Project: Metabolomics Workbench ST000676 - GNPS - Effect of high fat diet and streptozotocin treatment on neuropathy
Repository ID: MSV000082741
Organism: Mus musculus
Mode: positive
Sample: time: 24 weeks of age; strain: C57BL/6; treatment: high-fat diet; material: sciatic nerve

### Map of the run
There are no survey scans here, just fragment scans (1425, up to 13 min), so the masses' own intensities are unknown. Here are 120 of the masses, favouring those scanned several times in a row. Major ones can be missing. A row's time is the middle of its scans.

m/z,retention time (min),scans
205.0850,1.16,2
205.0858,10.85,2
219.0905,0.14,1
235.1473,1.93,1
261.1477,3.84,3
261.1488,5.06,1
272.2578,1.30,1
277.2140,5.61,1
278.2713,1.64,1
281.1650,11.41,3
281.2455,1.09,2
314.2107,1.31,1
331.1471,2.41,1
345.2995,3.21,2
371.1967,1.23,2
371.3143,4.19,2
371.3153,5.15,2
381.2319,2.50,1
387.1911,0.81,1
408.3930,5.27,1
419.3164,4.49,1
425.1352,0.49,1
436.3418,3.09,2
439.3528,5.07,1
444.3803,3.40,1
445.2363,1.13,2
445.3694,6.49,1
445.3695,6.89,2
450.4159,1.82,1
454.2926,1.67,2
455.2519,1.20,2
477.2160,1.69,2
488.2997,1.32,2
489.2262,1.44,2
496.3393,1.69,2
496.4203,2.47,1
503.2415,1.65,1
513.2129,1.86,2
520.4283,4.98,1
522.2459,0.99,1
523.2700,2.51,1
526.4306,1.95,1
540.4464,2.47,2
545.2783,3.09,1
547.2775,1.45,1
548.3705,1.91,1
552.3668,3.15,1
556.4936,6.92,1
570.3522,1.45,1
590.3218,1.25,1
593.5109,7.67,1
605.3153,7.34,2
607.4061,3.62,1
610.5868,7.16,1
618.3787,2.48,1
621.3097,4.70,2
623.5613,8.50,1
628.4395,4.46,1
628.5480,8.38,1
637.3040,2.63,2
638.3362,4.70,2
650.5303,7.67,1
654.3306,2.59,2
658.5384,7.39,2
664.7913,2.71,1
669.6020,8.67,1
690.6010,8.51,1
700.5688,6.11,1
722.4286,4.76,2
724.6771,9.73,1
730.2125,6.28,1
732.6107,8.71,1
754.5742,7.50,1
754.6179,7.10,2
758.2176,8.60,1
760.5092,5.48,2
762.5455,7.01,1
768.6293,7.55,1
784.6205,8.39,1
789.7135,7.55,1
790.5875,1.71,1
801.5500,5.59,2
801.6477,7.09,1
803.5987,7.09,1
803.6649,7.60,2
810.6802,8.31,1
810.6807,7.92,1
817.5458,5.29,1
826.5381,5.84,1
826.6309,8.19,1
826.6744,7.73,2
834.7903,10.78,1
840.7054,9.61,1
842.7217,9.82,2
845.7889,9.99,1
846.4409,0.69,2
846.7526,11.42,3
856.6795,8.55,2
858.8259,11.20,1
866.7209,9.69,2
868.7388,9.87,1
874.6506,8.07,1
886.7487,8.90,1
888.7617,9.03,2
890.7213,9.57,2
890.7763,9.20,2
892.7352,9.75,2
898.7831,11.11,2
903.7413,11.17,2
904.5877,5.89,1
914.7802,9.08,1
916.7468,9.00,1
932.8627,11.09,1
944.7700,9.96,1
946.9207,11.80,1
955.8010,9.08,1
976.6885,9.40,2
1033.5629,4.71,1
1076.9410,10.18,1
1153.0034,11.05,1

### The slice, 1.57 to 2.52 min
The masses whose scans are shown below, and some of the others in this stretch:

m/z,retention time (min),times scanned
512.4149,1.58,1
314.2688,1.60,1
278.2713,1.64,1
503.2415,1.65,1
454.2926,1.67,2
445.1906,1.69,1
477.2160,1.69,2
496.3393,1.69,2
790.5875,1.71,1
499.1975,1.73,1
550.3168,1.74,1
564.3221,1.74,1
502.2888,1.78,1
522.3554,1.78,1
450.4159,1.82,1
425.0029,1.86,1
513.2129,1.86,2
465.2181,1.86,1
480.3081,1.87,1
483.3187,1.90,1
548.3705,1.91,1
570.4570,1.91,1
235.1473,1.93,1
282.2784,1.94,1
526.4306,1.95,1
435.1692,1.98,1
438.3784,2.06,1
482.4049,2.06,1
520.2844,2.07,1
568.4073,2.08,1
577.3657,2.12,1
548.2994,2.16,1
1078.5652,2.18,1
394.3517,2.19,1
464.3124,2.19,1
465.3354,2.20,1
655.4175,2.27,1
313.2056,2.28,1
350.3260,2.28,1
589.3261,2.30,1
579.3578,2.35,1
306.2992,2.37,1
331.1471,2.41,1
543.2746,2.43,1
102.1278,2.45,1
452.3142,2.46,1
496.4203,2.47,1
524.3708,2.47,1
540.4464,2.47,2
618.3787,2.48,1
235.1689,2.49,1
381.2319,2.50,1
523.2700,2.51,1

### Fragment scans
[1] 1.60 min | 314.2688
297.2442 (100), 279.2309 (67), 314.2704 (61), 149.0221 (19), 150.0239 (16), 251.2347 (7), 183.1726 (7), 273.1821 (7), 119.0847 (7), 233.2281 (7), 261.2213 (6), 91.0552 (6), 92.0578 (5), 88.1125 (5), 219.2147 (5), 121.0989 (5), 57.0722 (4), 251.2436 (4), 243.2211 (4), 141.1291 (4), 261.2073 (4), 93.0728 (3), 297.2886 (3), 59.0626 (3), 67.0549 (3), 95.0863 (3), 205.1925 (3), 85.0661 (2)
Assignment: Ion formula C18H36NO3+; adduct and structure open. This scan alone may not settle the call.

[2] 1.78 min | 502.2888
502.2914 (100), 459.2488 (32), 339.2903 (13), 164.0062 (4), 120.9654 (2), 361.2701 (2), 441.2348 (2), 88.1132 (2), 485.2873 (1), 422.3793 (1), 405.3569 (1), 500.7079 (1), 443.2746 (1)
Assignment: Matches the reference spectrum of LPE 18:1: C23H46NO7P, ion [M+Na]+.
Peak formulas, by exact mass: 339.2903 C21H39O3+ | 361.2701 C21H38NaO3+ | 441.2348 C21H39NaO6P+ | 459.2488 C21H41NaO7P+ | 502.2914 precursor

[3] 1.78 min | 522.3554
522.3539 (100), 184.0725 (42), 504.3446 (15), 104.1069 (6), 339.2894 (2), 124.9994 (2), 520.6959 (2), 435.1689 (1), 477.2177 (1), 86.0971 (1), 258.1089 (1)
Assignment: lysophosphatidylcholine; LPC 18:1; C26H52NO7P; [M+H]+.
Peak formulas, by exact mass: 104.1069 C5H14NO+ | 124.9994 C2H6O4P+ | 184.0725 C5H15NO4P+ | 339.2894 C21H39O3+ | 504.3446 C26H51NO6P+ | 522.3539 precursor

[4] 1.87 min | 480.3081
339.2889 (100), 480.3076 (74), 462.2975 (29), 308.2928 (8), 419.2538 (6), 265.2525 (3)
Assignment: LPE 18:1, C23H46NO7P, [M+H]+; lysophosphatidylethanolamine by its class-specific fragments. The chain is known only by its carbons and double bonds.
Peak formulas, by exact mass: 308.2928 C20H38NO+ | 339.2889 C21H39O3+ | 419.2538 C21H40O6P+ | 462.2975 C23H45NO6P+ | 480.3076 precursor

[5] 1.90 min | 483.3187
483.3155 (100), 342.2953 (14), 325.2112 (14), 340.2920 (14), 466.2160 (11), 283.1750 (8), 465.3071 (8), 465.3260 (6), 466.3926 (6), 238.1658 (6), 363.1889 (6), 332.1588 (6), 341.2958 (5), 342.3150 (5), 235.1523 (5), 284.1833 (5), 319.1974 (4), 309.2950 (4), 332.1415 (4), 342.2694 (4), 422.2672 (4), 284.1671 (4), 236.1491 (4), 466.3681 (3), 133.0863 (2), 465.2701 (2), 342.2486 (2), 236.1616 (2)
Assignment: Precursor loses H2O to 465.3071. Fragments with one fitting formula: 133.0863 C6H13O3+. Possible markers: 133.0863 (polyethylene glycol unit).

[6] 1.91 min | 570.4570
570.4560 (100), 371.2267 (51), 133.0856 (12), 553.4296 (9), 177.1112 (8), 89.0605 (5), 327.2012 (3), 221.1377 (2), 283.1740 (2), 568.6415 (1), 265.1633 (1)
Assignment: C29H64NO9+; most likely C29H60O9 as [M+NH4]+. No structure assigned.
Peak formulas, by exact mass: 89.0605 C4H9O2+ | 133.0856 C6H13O3+ | 177.1112 C8H17O4+ | 221.1377 C10H21O5+ | 283.1740 C12H27O7+ | 327.2012 C14H31O8+ | 371.2267 C16H35O9+ | 553.4296 C29H61O9+ | 570.4560 precursor
Chance of each structure for C29H60O9 [M+NH4]+: 23% CCCCCCCCCCCC(C)OCCOCCOCCOCCOCCOCCOCCOCCO | 6% CCCCCCCCCCCCCOCCOCCOCCOCCOCCOCCOCCOCCO | 3% CCCCCCC(CCCCCC)OCCOCCOCCOCCOCCOCCOCCOCCO (in silico) | 68% none of these

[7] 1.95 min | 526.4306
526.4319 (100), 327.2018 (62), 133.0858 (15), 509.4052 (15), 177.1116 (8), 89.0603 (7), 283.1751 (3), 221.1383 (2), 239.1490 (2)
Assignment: C27H60NO8+; most likely C27H56O8 as [M+NH4]+. No structure assigned. Likely class: Organooxygen compounds.
Peak formulas, by exact mass: 283.1751 C12H27O7+ | 327.2018 C14H31O8+ | 509.4052 C27H57O8+ | 526.4319 precursor

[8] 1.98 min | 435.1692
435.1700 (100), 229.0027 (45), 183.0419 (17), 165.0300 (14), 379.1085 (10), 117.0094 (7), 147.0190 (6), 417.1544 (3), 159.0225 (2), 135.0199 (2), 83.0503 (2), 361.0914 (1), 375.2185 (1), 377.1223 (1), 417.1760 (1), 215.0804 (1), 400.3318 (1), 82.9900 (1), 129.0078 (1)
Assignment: C19H33O7P2+; most likely C19H32O7P2 as [M+H]+. No structure assigned.
Peak formulas, by exact mass: 135.0199 C4H8O3P+ | 147.0190 C5H8O3P+ | 165.0300 C5H10O4P+ | 379.1085 C15H25O7P2+ | 435.1700 precursor
Chance of each structure for C19H32O7P2 [M+H]+: 20% CC(C)(C)c1ccc(OP2OCC(CO)(COP(O)O)CO2)c(C(C)(C)C)c1 (in silico) | 80% none of these

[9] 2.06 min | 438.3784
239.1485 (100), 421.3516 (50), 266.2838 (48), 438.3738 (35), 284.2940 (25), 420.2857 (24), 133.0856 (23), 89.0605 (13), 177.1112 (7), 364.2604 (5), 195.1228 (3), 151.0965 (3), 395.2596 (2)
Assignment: C23H52NO6+; most likely C23H48O6 as [M+NH4]+. No structure assigned. Likely class: Organooxygen compounds.
Peak formulas, by exact mass: 239.1485 C10H23O6+ | 421.3516 C23H49O6+ | 438.3738 precursor
Chance of each structure for C23H48O6 [M+NH4]+: 20% 2-[2-[2-[2-(2-tridecoxyethoxy)ethoxy]ethoxy]ethoxy]ethanol, CCCCCCCCCCCCCOCCOCCOCCOCCOCCO | 8% CCCCCCCCCCCC(C)OCCOCCOCCOCCOCCO (in silico) | 3% CC(C)CC(C)CCCC(C)CCOCCOCCOCCOCCOCCO | 69% none of these

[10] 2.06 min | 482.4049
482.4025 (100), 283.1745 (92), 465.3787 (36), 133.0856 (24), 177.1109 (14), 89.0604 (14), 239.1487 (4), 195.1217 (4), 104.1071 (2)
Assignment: C25H56NO7+; most likely C25H52O7 as [M+NH4]+. No structure assigned.
Peak formulas, by exact mass: 239.1487 C10H23O6+ | 283.1745 C12H27O7+ | 465.3787 C25H53O7+ | 482.4025 precursor
Chance of each structure for C25H52O7 [M+NH4]+: 22% CCCCCCCCCCCCCOCCOCCOCCOCCOCCOCCO | 10% CCCCCCCCCCCC(C)OCCOCCOCCOCCOCCOCCO (in silico) | 68% none of these

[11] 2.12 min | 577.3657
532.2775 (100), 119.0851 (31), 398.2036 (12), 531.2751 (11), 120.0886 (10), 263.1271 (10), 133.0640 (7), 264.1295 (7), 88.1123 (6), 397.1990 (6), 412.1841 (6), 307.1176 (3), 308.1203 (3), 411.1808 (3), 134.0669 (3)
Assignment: Fragments with one fitting formula: 119.0851 C9H11+, 88.1123 C5H14N+.

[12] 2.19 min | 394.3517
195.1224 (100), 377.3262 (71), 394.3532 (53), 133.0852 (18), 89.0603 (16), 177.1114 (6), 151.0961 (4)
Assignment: C21H48NO5+; most likely C21H44O5 as [M+NH4]+. No structure assigned. Likely class: Organooxygen compounds.
Peak formulas, by exact mass: 151.0961 C6H15O4+ | 195.1224 C8H19O5+ | 377.3262 C21H45O5+ | 394.3532 precursor
Chance of each structure for C21H44O5 [M+NH4]+: 26% 2-[2-[2-(2-tridecoxyethoxy)ethoxy]ethoxy]ethanol, CCCCCCCCCCCCCOCCOCCOCCOCCO | 3% 2-[2-[2-[2-(11-methyldodecoxy)ethoxy]ethoxy]ethoxy]ethanol, CC(C)CCCCCCCCCCOCCOCCOCCOCCO | 71% none of these

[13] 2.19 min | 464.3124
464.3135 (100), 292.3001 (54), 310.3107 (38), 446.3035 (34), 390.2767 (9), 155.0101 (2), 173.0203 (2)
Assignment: [M+H]+ of LPE O-18:2, C23H46NO6P.
Peak formulas, by exact mass: 155.0101 C3H8O5P+ | 292.3001 C20H38N+ | 310.3107 C20H40NO+ | 390.2767 C20H41NO4P+ | 446.3035 C23H45NO5P+ | 464.3135 precursor

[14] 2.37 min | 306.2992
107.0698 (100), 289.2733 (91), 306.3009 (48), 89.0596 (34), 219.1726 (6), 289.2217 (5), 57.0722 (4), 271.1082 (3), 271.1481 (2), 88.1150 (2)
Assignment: C17H40NO3+; most likely C17H36O3 as [M+NH4]+. No structure assigned.
Peak formulas, by exact mass: 107.0698 C4H11O3+ | 289.2733 C17H37O3+ | 306.3009 precursor
Chance of each structure for C17H36O3 [M+NH4]+: 44% 2-(2-tridecoxyethoxy)ethanol, CCCCCCCCCCCCCOCCOCCO | 3% 2-[2-(11-methyldodecoxy)ethoxy]ethanol, CC(C)CCCCCCCCCCOCCOCCO | 53% none of these

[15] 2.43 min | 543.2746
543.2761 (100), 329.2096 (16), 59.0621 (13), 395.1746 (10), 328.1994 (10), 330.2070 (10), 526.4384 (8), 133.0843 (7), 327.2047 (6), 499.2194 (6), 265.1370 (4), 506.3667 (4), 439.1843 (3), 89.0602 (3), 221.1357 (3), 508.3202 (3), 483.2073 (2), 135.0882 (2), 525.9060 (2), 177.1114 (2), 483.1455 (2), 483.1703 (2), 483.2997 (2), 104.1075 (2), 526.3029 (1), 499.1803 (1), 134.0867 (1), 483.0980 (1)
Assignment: Fragments with one fitting formula: 104.1075 C5H14NO+, 89.0602 C4H9O2+. Possible markers: 89.0602 (polyethylene glycol unit).

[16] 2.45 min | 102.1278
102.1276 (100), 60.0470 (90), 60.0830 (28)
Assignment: Ion formula probably C6H16N+.

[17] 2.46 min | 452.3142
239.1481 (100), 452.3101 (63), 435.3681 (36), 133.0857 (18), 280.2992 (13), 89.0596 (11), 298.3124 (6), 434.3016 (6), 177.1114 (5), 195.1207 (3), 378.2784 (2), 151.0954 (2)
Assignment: Ion formula probably C22H47NO6P+. This scan alone may not settle the call.

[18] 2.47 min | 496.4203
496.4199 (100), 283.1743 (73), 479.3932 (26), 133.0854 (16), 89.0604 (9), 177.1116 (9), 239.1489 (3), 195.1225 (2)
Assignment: C26H58NO7+; most likely C26H54O7 as [M+NH4]+. No structure assigned.
Peak formulas, by exact mass: 283.1743 C12H27O7+ | 479.3932 C26H55O7+ | 496.4199 precursor

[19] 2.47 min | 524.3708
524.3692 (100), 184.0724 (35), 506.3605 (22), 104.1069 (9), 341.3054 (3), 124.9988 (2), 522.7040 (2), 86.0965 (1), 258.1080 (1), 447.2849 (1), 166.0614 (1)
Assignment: Level 3: LPC 18:0 | C26H54NO7P | [M+H]+. Branching and the place of the chain on the backbone are not determined.
Peak formulas, by exact mass: 86.0965 C5H12N+ | 104.1069 C5H14NO+ | 124.9988 C2H6O4P+ | 184.0724 C5H15NO4P+ | 341.3054 C21H41O3+ | 506.3605 C26H53NO6P+ | 524.3692 precursor

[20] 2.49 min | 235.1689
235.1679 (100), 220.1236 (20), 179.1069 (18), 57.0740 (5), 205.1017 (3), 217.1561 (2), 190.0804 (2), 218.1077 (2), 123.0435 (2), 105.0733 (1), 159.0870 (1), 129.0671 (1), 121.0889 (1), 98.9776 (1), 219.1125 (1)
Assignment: Ion formula C15H23O2+; adduct and structure open.

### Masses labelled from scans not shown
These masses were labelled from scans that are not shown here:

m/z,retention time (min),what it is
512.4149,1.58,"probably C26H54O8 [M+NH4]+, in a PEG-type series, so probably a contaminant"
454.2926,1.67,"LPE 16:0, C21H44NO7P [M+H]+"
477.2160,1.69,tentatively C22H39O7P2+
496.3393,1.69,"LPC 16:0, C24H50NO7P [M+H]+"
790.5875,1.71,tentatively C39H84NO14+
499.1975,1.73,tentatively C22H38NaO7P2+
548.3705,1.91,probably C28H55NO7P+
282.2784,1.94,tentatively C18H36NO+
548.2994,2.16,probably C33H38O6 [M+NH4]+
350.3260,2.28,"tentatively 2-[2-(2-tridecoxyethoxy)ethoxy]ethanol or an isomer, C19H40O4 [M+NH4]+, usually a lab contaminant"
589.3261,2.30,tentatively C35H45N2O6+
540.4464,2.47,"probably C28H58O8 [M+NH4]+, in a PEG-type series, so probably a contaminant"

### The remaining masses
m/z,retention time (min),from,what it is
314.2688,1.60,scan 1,probably C18H36NO3+
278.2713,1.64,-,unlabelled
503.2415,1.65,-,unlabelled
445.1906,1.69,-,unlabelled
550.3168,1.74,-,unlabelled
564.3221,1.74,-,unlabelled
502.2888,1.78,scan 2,"putatively LPE 18:1, C23H46NO7P [M+Na]+"
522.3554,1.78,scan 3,"LPC 18:1, C26H52NO7P [M+H]+"
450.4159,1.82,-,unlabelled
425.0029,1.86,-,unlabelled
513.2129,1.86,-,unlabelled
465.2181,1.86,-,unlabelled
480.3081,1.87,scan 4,"LPE 18:1, C23H46NO7P [M+H]+"
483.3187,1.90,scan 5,unlabelled
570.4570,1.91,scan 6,"probably C29H60O9 [M+NH4]+, in a PEG-type series, so probably a contaminant"
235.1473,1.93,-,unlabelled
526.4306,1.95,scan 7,"probably C27H56O8 [M+NH4]+, in a PEG-type series, so probably a contaminant"
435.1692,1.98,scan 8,probably C19H32O7P2 [M+H]+
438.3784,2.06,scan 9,"probably C23H48O6 [M+NH4]+, in a PEG-type series, so probably a contaminant"
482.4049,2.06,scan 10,"probably C25H52O7 [M+NH4]+, in a PEG-type series, so probably a contaminant"
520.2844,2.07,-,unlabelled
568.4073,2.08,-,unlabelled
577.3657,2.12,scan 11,unlabelled
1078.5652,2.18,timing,probably [2M+NH4]+ of the molecule that gives 548.2994 (C33H38O6)
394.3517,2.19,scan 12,"probably C21H44O5 [M+NH4]+, in a PEG-type series, so probably a contaminant"
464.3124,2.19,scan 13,"LPE O-18:2, C23H46NO6P [M+H]+"
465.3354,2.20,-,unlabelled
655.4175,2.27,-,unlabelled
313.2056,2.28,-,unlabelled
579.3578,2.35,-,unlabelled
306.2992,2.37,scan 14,"probably C17H36O3 [M+NH4]+, in a PEG-type series, so probably a contaminant"
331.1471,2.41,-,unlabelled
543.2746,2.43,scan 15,unlabelled
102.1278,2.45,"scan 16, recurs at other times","tentatively C6H16N+ (perhaps background, or a peak's tail)"
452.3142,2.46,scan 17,tentatively C22H47NO6P+
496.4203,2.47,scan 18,"probably C26H54O7 [M+NH4]+, in a PEG-type series, so probably a contaminant"
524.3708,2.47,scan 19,"LPC 18:0, C26H54NO7P [M+H]+"
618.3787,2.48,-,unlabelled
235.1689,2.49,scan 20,probably C15H23O2+
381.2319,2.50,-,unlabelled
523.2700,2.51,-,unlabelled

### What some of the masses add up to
- At 2.16 min, 2 masses probably come from one molecule, C33H38O6: 548.2994 [M+NH4]+ and 1078.5652 [2M+NH4]+.